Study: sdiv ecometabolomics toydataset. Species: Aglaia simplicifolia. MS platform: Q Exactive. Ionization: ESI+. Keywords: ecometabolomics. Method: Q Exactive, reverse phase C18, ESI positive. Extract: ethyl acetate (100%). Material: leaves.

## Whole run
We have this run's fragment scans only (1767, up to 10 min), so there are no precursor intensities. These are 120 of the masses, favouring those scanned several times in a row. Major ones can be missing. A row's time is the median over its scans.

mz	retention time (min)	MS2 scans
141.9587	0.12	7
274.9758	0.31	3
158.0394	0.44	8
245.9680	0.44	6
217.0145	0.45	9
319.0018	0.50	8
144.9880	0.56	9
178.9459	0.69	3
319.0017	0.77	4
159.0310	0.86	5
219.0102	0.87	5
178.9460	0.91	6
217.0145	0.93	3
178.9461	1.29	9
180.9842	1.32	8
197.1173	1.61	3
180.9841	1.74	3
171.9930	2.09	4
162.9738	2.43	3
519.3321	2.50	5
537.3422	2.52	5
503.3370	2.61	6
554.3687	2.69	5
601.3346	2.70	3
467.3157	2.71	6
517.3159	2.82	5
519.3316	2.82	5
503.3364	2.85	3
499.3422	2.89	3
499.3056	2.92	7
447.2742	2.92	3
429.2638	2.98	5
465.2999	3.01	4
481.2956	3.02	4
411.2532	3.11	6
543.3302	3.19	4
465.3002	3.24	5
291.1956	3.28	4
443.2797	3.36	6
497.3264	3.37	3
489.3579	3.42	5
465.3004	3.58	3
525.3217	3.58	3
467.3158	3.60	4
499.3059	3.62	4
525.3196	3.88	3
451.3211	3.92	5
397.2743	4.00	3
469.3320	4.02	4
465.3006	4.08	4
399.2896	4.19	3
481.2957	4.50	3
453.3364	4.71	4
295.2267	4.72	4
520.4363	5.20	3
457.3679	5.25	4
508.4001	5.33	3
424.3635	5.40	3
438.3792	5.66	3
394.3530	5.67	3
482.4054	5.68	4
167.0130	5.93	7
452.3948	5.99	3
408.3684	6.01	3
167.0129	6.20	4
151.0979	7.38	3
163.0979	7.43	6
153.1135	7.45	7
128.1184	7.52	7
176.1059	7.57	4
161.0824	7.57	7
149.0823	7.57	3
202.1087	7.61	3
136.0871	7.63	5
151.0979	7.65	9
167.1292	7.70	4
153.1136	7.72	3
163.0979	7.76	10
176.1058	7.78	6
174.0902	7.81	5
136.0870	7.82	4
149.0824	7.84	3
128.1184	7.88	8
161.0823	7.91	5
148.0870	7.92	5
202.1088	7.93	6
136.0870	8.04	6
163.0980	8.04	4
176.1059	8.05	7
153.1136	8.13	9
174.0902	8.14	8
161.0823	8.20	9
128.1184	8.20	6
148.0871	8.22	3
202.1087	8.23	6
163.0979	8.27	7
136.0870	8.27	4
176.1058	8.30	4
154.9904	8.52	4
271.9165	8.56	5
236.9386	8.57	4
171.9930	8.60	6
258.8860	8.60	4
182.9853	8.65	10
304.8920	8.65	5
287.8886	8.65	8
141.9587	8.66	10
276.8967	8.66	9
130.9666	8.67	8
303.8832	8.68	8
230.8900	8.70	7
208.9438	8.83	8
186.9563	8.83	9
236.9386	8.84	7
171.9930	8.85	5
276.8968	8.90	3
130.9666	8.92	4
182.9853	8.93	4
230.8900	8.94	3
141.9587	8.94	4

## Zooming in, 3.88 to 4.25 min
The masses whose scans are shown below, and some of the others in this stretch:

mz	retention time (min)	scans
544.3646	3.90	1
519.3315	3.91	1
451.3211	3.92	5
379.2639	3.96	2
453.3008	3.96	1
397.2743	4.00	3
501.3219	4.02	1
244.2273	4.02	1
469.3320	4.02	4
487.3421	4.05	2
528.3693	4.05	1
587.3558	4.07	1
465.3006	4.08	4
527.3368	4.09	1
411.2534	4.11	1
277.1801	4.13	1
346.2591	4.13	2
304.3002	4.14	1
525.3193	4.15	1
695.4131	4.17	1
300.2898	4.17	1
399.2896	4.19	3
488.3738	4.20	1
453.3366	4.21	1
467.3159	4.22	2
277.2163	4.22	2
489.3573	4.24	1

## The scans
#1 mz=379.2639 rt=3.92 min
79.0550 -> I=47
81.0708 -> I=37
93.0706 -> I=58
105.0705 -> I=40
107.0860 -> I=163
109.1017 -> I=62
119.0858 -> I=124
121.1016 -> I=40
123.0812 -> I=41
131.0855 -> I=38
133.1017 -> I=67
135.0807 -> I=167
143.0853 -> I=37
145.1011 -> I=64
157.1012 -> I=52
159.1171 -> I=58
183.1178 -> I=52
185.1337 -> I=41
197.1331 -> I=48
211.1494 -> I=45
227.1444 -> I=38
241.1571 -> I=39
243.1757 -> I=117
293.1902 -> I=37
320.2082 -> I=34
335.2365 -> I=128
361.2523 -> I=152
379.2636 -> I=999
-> Ion formula probably C26H35O2+. Confidence 0.82.
Fragment ions:
79.0550 C6H7+
81.0708 C6H9+
93.0706 C7H9+
105.0705 C8H9+
107.0860 C8H11+
109.1017 C8H13+
119.0858 C9H11+
121.1016 C9H13+
123.0812 C8H11O+
131.0855 C10H11+
135.0807 C9H11O+
143.0853 C11H11+
145.1011 C11H13+
157.1012 C12H13+
159.1171 C12H15+
183.1178 C14H15+ (loss of C12H20O2)
185.1337 C14H17+ (loss of C12H18O2)
197.1331 C15H17+ (loss of C11H18O2)
211.1494 C16H19+ (loss of C10H16O2)
227.1444 C16H19O+ (loss of C10H16O)
243.1757 C17H23O+ (loss of C9H12O)
293.1902 C21H25O+ (loss of C5H10O)
335.2365 C24H31O+ (loss of C2H4O)
361.2523 C26H33O+ (loss of H2O)
379.2636 C26H35O2+ (precursor)

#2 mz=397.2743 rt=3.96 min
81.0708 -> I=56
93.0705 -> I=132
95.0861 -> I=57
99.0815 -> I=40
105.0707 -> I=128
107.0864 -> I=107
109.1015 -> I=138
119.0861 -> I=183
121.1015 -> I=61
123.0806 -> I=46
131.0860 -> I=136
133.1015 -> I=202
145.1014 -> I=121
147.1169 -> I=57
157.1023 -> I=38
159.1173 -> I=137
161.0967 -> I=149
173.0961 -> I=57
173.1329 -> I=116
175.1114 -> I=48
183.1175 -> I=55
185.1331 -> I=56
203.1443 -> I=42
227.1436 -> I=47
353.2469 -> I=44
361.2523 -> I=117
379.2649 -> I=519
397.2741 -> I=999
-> The ion is C26H37O3+. Confidence 0.98.
Fragment ions:
81.0708 C6H9+
93.0705 C7H9+
95.0861 C7H11+
99.0815 C6H11O+
105.0707 C8H9+
107.0864 C8H11+
109.1015 C8H13+
119.0861 C9H11+
121.1015 C9H13+
123.0806 C8H11O+
131.0860 C10H11+
145.1014 C11H13+
147.1169 C11H15+
157.1023 C12H13+
159.1173 C12H15+
161.0967 C11H13O+
173.0961 C12H13O+
173.1329 C13H17+
175.1114 C12H15O+
183.1175 C14H15+
185.1331 C14H17+
203.1443 C14H19O+ (loss of C12H18O2)
227.1436 C16H19O+ (loss of C10H18O2)
361.2523 C26H33O+ (loss of 2 H2O)
379.2649 C26H35O2+ (loss of H2O)
397.2741 C26H37O3+ (precursor)

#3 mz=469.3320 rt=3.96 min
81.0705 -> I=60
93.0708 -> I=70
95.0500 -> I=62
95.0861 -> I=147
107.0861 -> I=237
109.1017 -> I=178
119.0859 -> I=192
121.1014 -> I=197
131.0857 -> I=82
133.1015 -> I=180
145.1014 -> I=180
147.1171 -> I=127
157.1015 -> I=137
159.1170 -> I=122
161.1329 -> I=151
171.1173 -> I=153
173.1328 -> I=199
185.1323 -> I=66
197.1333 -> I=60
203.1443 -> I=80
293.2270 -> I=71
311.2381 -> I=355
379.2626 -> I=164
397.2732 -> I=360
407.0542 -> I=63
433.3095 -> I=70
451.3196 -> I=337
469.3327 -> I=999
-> The ion is C30H45O4+. Confidence 1.00.
Fragment ions:
81.0705 C6H9+
93.0708 C7H9+
95.0500 C6H7O+
95.0861 C7H11+
107.0861 C8H11+
109.1017 C8H13+
119.0859 C9H11+
121.1014 C9H13+
131.0857 C10H11+
145.1014 C11H13+
147.1171 C11H15+
157.1015 C12H13+
159.1170 C12H15+
161.1329 C12H17+
171.1173 C13H15+
173.1328 C13H17+
185.1323 C14H17+
197.1333 C15H17+
203.1443 C14H19O+
293.2270 C22H29+ (loss of C8H16O4)
311.2381 C22H31O+ (loss of C8H14O3)
433.3095 C30H41O2+ (loss of 2 H2O)
469.3327 C30H45O4+ (precursor)

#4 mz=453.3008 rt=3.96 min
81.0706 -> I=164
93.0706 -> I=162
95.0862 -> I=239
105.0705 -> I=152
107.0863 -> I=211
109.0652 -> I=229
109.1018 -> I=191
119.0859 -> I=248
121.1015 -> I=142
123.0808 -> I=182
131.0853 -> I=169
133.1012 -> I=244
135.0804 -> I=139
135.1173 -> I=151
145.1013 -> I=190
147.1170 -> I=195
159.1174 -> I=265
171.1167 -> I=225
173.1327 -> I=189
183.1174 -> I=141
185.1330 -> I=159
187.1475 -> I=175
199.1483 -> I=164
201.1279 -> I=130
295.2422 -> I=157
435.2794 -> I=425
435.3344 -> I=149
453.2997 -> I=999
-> Ion formula probably C29H41O4+. Confidence 0.59.
Fragment ions:
81.0706 C6H9+
93.0706 C7H9+
95.0862 C7H11+
105.0705 C8H9+
107.0863 C8H11+
109.0652 C7H9O+
109.1018 C8H13+
119.0859 C9H11+
121.1015 C9H13+
123.0808 C8H11O+
131.0853 C10H11+
135.0804 C9H11O+
135.1173 C10H15+
145.1013 C11H13+
147.1170 C11H15+
159.1174 C12H15+
171.1167 C13H15+
173.1327 C13H17+
183.1174 C14H15+
185.1330 C14H17+
199.1483 C15H19+
201.1279 C14H17O+
295.2422 C22H31+ (loss of C7H10O4)
453.2997 C29H41O4+ (precursor)

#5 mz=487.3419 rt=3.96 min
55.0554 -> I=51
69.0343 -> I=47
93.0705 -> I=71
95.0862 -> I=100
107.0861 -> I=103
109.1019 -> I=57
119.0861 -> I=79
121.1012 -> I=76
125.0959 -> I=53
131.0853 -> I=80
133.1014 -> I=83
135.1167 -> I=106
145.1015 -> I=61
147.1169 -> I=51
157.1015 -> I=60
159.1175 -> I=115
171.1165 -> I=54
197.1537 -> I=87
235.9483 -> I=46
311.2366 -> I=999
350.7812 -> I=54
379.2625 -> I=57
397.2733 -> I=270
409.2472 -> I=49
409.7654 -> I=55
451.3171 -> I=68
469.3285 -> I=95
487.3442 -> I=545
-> The ion is C30H47O5+. Confidence 1.00.
Fragment ions:
55.0554 C4H7+
69.0343 C4H5O+
93.0705 C7H9+
95.0862 C7H11+
107.0861 C8H11+
109.1019 C8H13+
119.0861 C9H11+
121.1012 C9H13+
125.0959 C8H13O+
131.0853 C10H11+
135.1167 C10H15+
145.1015 C11H13+
147.1169 C11H15+
157.1015 C12H13+
159.1175 C12H15+
171.1165 C13H15+
197.1537 C12H21O2+
311.2366 C22H31O+ (loss of C8H16O4)
397.2733 C26H37O3+ (loss of C4H10O2)
487.3442 C30H47O5+ (precursor)

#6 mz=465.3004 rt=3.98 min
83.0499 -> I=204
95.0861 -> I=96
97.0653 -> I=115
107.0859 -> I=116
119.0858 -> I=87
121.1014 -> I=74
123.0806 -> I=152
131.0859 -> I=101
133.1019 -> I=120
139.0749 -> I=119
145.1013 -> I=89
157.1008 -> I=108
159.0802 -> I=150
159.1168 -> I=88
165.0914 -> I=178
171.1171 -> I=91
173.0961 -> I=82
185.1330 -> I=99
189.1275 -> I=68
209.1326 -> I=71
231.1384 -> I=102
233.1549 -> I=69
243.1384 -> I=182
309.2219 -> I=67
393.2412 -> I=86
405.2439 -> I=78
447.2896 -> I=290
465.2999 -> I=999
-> The ion is C30H41O4+. Confidence 0.93.
Fragment ions:
83.0499 C5H7O+
95.0861 C7H11+
97.0653 C6H9O+
107.0859 C8H11+
119.0858 C9H11+
121.1014 C9H13+
123.0806 C8H11O+
131.0859 C10H11+
139.0749 C8H11O2+
145.1013 C11H13+
157.1008 C12H13+
159.0802 C11H11O+
159.1168 C12H15+
165.0914 C10H13O2+
171.1171 C13H15+
173.0961 C12H13O+
185.1330 C14H17+
189.1275 C13H17O+
209.1326 C16H17+
231.1384 C15H19O2+
233.1549 C15H21O2+
243.1384 C16H19O2+
309.2219 C22H29O+ (loss of C8H12O3)
405.2439 C27H33O3+ (loss of C3H8O)
447.2896 C30H39O3+ (loss of H2O)
465.2999 C30H41O4+ (precursor)

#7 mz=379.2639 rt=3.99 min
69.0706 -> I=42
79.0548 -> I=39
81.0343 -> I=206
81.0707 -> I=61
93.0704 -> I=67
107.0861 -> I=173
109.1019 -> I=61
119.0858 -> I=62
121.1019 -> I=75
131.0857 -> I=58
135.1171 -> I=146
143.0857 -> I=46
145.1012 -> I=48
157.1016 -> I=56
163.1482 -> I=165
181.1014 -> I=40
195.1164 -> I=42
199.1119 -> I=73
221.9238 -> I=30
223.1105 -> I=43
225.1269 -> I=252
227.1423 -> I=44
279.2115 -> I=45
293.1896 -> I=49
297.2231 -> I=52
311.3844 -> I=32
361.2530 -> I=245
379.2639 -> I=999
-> The ion is C26H35O2+. Another ion of the same compound would help confirm this. Confidence 0.92.
Fragment ions:
69.0706 C5H9+
79.0548 C6H7+
81.0343 C5H5O+
81.0707 C6H9+
93.0704 C7H9+
107.0861 C8H11+
109.1019 C8H13+
119.0858 C9H11+
121.1019 C9H13+
131.0857 C10H11+
135.1171 C10H15+
143.0857 C11H11+
145.1012 C11H13+
157.1016 C12H13+
163.1482 C12H19+
181.1014 C14H13+ (loss of C12H22O2)
199.1119 C14H15O+ (loss of C12H20O)
279.2115 C21H27+ (loss of C5H8O2)
293.1896 C21H25O+ (loss of C5H10O)
297.2231 C21H29O+ (loss of C5H6O)
361.2530 C26H33O+ (loss of H2O)
379.2639 C26H35O2+ (precursor)

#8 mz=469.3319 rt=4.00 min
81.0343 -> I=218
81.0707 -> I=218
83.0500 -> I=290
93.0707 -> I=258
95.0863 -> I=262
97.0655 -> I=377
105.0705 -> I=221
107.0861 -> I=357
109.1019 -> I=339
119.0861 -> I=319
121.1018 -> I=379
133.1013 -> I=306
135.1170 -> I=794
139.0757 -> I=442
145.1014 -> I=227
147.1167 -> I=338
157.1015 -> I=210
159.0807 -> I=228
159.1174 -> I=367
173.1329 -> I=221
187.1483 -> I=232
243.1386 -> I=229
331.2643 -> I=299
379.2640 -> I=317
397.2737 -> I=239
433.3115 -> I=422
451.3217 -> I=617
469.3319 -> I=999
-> The ion is C30H45O4+. Confidence 1.00.
Fragment ions:
81.0343 C5H5O+
81.0707 C6H9+
83.0500 C5H7O+
93.0707 C7H9+
95.0863 C7H11+
97.0655 C6H9O+
105.0705 C8H9+
107.0861 C8H11+
109.1019 C8H13+
119.0861 C9H11+
121.1018 C9H13+
135.1170 C10H15+
139.0757 C8H11O2+
145.1014 C11H13+
147.1167 C11H15+
157.1015 C12H13+
159.0807 C11H11O+
159.1174 C12H15+
173.1329 C13H17+
187.1483 C14H19+
243.1386 C16H19O2+
331.2643 C22H35O2+ (loss of C8H10O2)
379.2640 C26H35O2+ (loss of C4H10O2)
397.2737 C26H37O3+ (loss of C4H8O)
433.3115 C30H41O2+ (loss of 2 H2O)
451.3217 C30H43O3+ (loss of H2O)
469.3319 C30H45O4+ (precursor)

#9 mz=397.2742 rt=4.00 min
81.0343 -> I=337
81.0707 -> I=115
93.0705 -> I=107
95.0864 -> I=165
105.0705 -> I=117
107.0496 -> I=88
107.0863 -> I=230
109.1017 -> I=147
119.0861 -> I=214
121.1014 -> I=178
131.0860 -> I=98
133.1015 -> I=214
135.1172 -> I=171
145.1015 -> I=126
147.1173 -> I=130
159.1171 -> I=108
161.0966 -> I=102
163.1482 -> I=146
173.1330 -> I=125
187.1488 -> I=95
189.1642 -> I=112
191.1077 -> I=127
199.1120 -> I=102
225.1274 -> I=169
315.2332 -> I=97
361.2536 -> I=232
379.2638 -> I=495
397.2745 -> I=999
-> The ion is C26H37O3+. Confidence 0.99.
Fragment ions:
81.0343 C5H5O+
81.0707 C6H9+
93.0705 C7H9+
95.0864 C7H11+
105.0705 C8H9+
107.0496 C7H7O+
107.0863 C8H11+
109.1017 C8H13+
119.0861 C9H11+
121.1014 C9H13+
131.0860 C10H11+
135.1172 C10H15+
145.1015 C11H13+
147.1173 C11H15+
159.1171 C12H15+
161.0966 C11H13O+
163.1482 C12H19+
173.1330 C13H17+
187.1488 C14H19+
189.1642 C14H21+
191.1077 C12H15O2+
199.1120 C14H15O+ (loss of C12H22O2)
225.1274 C16H17O+ (loss of C10H20O2)
315.2332 C21H31O2+ (loss of C5H6O)
361.2536 C26H33O+ (loss of 2 H2O)
379.2638 C26H35O2+ (loss of H2O)
397.2745 C26H37O3+ (precursor)

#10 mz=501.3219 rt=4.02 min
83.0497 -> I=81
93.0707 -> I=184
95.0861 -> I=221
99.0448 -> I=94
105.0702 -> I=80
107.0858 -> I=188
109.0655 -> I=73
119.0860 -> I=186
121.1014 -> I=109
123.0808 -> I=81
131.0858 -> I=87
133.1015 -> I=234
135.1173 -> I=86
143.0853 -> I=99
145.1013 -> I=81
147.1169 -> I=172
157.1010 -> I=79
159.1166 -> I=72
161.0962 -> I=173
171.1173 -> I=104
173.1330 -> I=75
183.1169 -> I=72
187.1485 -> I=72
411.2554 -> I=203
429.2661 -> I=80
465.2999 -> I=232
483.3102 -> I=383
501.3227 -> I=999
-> The ion is C30H45O6+. Confidence 1.00.
Fragment ions:
83.0497 C5H7O+
93.0707 C7H9+
95.0861 C7H11+
99.0448 C5H7O2+
105.0702 C8H9+
107.0858 C8H11+
109.0655 C7H9O+
119.0860 C9H11+
121.1014 C9H13+
123.0808 C8H11O+
131.0858 C10H11+
135.1173 C10H15+
143.0853 C11H11+
145.1013 C11H13+
147.1169 C11H15+
157.1010 C12H13+
159.1166 C12H15+
161.0962 C11H13O+
171.1173 C13H15+
173.1330 C13H17+
183.1169 C14H15+
187.1485 C14H19+
411.2554 C26H35O4+ (loss of C4H10O2)
429.2661 C26H37O5+ (loss of C4H8O)
465.2999 C30H41O4+ (loss of 2 H2O)
483.3102 C30H43O5+ (loss of H2O)
501.3227 C30H45O6+ (precursor)

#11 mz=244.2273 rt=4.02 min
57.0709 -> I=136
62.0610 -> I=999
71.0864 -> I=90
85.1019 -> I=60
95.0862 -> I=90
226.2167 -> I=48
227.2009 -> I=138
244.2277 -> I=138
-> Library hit: N-lauroylethanolamine; C14H29NO2; [M+H]+; CCCCCCCCCCCC(=O)NCCO. Lipid shorthand: NAE 12:0. Chain isomers are possible. Compound class: Organic nitrogen compounds / Organonitrogen compounds.
Fragment ions:
57.0709 C4H9+ (loss of C10H21NO2)
62.0610 C2H8NO+ (loss of C12H22O)
71.0864 C5H11+ (loss of C9H19NO2)
95.0862 C7H11+
226.2167 C14H28NO+ (loss of H2O)
227.2009 C14H27O2+ (loss of NH3)
244.2277 C14H30NO2+ (precursor)

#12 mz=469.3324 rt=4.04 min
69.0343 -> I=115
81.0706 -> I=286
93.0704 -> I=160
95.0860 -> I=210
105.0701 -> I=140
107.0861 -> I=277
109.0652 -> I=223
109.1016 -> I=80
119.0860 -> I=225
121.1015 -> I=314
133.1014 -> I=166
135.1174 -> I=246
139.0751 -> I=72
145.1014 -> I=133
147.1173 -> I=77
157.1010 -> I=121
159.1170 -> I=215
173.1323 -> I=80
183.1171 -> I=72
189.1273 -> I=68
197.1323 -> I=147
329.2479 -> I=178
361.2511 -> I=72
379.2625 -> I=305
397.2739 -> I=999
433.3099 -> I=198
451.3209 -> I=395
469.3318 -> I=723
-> The ion is C30H45O4+. Confidence 1.00.
Fragment ions:
69.0343 C4H5O+
81.0706 C6H9+
93.0704 C7H9+
95.0860 C7H11+
105.0701 C8H9+
107.0861 C8H11+
109.0652 C7H9O+
109.1016 C8H13+
119.0860 C9H11+
121.1015 C9H13+
135.1174 C10H15+
139.0751 C8H11O2+
145.1014 C11H13+
147.1173 C11H15+
157.1010 C12H13+
159.1170 C12H15+
173.1323 C13H17+
183.1171 C14H15+
189.1273 C13H17O+
197.1323 C15H17+
329.2479 C22H33O2+ (loss of C8H12O2)
397.2739 C26H37O3+ (loss of C4H8O)
433.3099 C30H41O2+ (loss of 2 H2O)
451.3209 C30H43O3+ (loss of H2O)
469.3318 C30H45O4+ (precursor)

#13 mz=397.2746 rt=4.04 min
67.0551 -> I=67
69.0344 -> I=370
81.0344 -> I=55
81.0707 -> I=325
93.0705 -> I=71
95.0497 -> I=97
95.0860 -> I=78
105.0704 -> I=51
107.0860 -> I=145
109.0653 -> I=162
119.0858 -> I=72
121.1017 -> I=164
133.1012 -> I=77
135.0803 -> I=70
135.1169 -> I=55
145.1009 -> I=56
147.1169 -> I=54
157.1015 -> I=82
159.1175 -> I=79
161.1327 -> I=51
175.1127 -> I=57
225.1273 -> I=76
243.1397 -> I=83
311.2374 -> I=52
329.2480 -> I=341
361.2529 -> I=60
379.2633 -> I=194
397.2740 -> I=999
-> The ion is C26H37O3+. Confidence 0.99.
Fragment ions:
67.0551 C5H7+
69.0344 C4H5O+
81.0344 C5H5O+
81.0707 C6H9+
93.0705 C7H9+
95.0497 C6H7O+
95.0860 C7H11+
105.0704 C8H9+
107.0860 C8H11+
109.0653 C7H9O+
119.0858 C9H11+
121.1017 C9H13+
135.0803 C9H11O+
135.1169 C10H15+
145.1009 C11H13+
147.1169 C11H15+
157.1015 C12H13+
159.1175 C12H15+
161.1327 C12H17+
175.1127 C12H15O+
225.1273 C16H17O+ (loss of C10H20O2)
243.1397 C16H19O2+ (loss of C10H18O)
311.2374 C22H31O+ (loss of C4H6O2)
329.2480 C22H33O2+ (loss of C4H4O)
361.2529 C26H33O+ (loss of 2 H2O)
379.2633 C26H35O2+ (loss of H2O)
397.2740 C26H37O3+ (precursor)

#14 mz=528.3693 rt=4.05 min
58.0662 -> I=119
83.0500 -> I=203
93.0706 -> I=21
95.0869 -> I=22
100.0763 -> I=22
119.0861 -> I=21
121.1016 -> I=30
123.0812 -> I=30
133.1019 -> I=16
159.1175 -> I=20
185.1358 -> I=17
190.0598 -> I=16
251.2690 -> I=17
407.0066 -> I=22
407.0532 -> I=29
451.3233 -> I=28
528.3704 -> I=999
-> Ion formula probably C32H50NO5+. Confidence 0.82.
Fragment ions:
58.0662 C3H8N+
83.0500 C5H7O+
93.0706 C7H9+
100.0763 C5H10NO+
119.0861 C9H11+
121.1016 C9H13+
123.0812 C8H11O+
159.1175 C12H15+
451.3233 C30H43O3+ (loss of C2H7NO2)
528.3704 C32H50NO5+ (precursor)

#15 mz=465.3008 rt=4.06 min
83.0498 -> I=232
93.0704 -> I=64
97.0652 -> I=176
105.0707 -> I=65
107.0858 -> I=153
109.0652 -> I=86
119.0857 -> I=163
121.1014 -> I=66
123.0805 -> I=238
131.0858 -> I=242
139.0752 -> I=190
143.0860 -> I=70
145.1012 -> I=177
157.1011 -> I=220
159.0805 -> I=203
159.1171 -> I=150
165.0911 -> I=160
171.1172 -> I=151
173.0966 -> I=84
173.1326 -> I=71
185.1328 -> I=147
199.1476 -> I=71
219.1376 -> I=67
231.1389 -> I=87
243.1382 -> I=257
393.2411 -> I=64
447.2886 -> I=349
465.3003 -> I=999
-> The ion is C30H41O4+. Confidence 0.93.
Fragment ions:
83.0498 C5H7O+
93.0704 C7H9+
97.0652 C6H9O+
105.0707 C8H9+
107.0858 C8H11+
109.0652 C7H9O+
119.0857 C9H11+
121.1014 C9H13+
123.0805 C8H11O+
131.0858 C10H11+
139.0752 C8H11O2+
143.0860 C11H11+
145.1012 C11H13+
157.1011 C12H13+
159.0805 C11H11O+
159.1171 C12H15+
165.0911 C10H13O2+
171.1172 C13H15+
173.0966 C12H13O+
173.1326 C13H17+
185.1328 C14H17+
231.1389 C15H19O2+
243.1382 C16H19O2+
465.3003 C30H41O4+ (precursor)

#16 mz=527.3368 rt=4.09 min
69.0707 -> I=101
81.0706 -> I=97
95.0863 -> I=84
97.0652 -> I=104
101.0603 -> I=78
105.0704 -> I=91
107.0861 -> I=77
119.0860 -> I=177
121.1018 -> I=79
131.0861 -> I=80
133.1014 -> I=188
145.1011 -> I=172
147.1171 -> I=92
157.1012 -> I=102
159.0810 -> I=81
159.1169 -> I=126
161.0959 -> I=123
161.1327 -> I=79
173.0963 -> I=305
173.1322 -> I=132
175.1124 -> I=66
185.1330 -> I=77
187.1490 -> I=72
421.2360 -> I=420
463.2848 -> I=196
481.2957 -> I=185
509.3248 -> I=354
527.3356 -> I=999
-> Ion formula probably C32H47O6+. A better scan would help confirm this. Confidence 0.89.
Candidates for C32H46O6 [M+H]+, with the chance of each:
CC(=O)OC1CCC2(C)C3=CCC45C(=O)OC(C)(C6CCC(C)(C)O6)C4(O)CCC5(C)C3=CCC2C1(C)C 0.23
something else 0.77
Fragment ions:
69.0707 C5H9+
81.0706 C6H9+
95.0863 C7H11+
97.0652 C6H9O+
101.0603 C5H9O2+
105.0704 C8H9+
107.0861 C8H11+
119.0860 C9H11+
121.1018 C9H13+
131.0861 C10H11+
145.1011 C11H13+
147.1171 C11H15+
157.1012 C12H13+
159.0810 C11H11O+
159.1169 C12H15+
161.0959 C11H13O+
161.1327 C12H17+
173.0963 C12H13O+
173.1322 C13H17+
175.1124 C12H15O+
185.1330 C14H17+
187.1490 C14H19+
463.2848 C30H39O4+
481.2957 C30H41O5+ (loss of C2H6O)
527.3356 C32H47O6+ (precursor)

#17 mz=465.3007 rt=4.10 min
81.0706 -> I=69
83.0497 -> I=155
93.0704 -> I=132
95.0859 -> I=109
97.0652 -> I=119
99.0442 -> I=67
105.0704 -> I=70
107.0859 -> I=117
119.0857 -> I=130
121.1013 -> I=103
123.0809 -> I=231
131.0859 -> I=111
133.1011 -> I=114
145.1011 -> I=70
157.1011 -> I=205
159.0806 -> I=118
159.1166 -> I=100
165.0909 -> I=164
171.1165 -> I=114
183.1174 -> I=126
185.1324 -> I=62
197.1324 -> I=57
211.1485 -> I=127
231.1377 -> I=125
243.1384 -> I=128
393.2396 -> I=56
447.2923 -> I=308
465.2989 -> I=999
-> The ion is C30H41O4+. Confidence 0.93.
Fragment ions:
81.0706 C6H9+
83.0497 C5H7O+
93.0704 C7H9+
95.0859 C7H11+
97.0652 C6H9O+
99.0442 C5H7O2+
105.0704 C8H9+
107.0859 C8H11+
119.0857 C9H11+
121.1013 C9H13+
123.0809 C8H11O+
131.0859 C10H11+
145.1011 C11H13+
157.1011 C12H13+
159.0806 C11H11O+
159.1166 C12H15+
165.0909 C10H13O2+
171.1165 C13H15+
183.1174 C14H15+
185.1324 C14H17+
197.1324 C15H17+
211.1485 C16H19+
231.1377 C15H19O2+
243.1384 C16H19O2+
447.2923 C30H39O3+ (loss of H2O)
465.2989 C30H41O4+ (precursor)

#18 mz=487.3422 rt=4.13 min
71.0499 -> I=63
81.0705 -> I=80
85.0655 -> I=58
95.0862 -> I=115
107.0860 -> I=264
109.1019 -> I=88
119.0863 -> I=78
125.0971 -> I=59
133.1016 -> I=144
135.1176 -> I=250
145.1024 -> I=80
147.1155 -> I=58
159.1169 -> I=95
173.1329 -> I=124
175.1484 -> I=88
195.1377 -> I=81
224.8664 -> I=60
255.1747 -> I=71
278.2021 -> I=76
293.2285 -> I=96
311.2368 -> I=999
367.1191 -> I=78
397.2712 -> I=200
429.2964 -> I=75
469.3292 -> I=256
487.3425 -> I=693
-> The ion is C30H47O5+. Confidence 1.00.
Fragment ions:
71.0499 C4H7O+
81.0705 C6H9+
85.0655 C5H9O+
95.0862 C7H11+
107.0860 C8H11+
109.1019 C8H13+
119.0863 C9H11+
125.0971 C8H13O+
135.1176 C10H15+
145.1024 C11H13+
159.1169 C12H15+
173.1329 C13H17+
175.1484 C13H19+
195.1377 C12H19O2+
255.1747 C18H23O+
293.2285 C22H29+ (loss of C8H18O5)
311.2368 C22H31O+ (loss of C8H16O4)
487.3425 C30H47O5+ (precursor)

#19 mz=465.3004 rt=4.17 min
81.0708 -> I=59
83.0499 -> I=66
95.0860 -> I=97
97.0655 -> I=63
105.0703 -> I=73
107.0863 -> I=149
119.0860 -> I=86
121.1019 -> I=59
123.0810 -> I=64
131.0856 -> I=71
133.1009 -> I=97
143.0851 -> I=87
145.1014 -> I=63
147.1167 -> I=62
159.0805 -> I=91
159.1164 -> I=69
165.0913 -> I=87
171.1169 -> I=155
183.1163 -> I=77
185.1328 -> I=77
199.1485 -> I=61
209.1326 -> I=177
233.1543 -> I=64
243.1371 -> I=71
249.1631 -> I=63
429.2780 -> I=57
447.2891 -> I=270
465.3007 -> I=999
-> The ion is C30H41O4+. Confidence 0.96.
Fragment ions:
81.0708 C6H9+
83.0499 C5H7O+
95.0860 C7H11+
97.0655 C6H9O+
105.0703 C8H9+
107.0863 C8H11+
119.0860 C9H11+
121.1019 C9H13+
123.0810 C8H11O+
131.0856 C10H11+
143.0851 C11H11+
145.1014 C11H13+
147.1167 C11H15+
159.0805 C11H11O+
159.1164 C12H15+
165.0913 C10H13O2+
171.1169 C13H15+
185.1328 C14H17+
199.1485 C15H19+
209.1326 C16H17+
233.1543 C15H21O2+
447.2891 C30H39O3+ (loss of H2O)
465.3007 C30H41O4+ (precursor)

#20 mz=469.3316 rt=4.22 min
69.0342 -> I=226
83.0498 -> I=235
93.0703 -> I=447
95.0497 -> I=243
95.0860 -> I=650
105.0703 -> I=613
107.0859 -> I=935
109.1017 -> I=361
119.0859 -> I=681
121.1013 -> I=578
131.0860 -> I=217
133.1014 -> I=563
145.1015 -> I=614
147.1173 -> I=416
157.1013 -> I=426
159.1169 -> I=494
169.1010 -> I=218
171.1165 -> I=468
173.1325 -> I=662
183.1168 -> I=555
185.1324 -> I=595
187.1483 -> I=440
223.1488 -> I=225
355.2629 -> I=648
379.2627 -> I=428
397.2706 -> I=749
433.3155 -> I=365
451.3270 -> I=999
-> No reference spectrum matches. No formula scored well. By mass alone: 173.1325 C13H17+, 169.1010 C13H13+, 159.1169 C12H15+, 157.1013 C12H13+, 147.1173 C11H15+, 145.1015 C11H13+, 131.0860 C10H11+, 121.1013 C9H13+, 119.0859 C9H11+, 109.1017 C8H13+, 107.0859 C8H11+, 105.0703 C8H9+, 95.0860 C7H11+, 95.0497 C6H7O+, 93.0703 C7H9+, 83.0498 C5H7O+, 69.0342 C4H5O+.

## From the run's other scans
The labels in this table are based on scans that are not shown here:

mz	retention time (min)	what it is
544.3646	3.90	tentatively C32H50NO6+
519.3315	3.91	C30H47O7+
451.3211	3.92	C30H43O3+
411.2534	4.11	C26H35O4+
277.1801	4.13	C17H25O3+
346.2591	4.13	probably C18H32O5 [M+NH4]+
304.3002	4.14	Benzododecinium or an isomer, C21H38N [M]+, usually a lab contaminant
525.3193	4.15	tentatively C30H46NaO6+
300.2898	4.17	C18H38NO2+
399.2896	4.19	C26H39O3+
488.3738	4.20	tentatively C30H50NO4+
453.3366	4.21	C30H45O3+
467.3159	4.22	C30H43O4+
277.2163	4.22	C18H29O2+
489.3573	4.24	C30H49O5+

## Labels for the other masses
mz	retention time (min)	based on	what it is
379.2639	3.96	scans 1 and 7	tentatively C26H35O2+
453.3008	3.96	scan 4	tentatively C29H41O4+
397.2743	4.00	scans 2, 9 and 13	C26H37O3+
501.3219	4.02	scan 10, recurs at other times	C30H45O6+ (perhaps background, or a peak's tail)
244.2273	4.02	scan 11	putatively N-lauroylethanolamine or an isomer, C14H29NO2 [M+H]+
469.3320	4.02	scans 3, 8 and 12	C30H45O4+
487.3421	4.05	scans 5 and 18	C30H47O5+
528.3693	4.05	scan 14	tentatively C32H50NO5+
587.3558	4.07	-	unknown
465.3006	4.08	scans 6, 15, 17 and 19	C30H41O4+
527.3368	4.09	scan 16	tentatively C32H47O6+
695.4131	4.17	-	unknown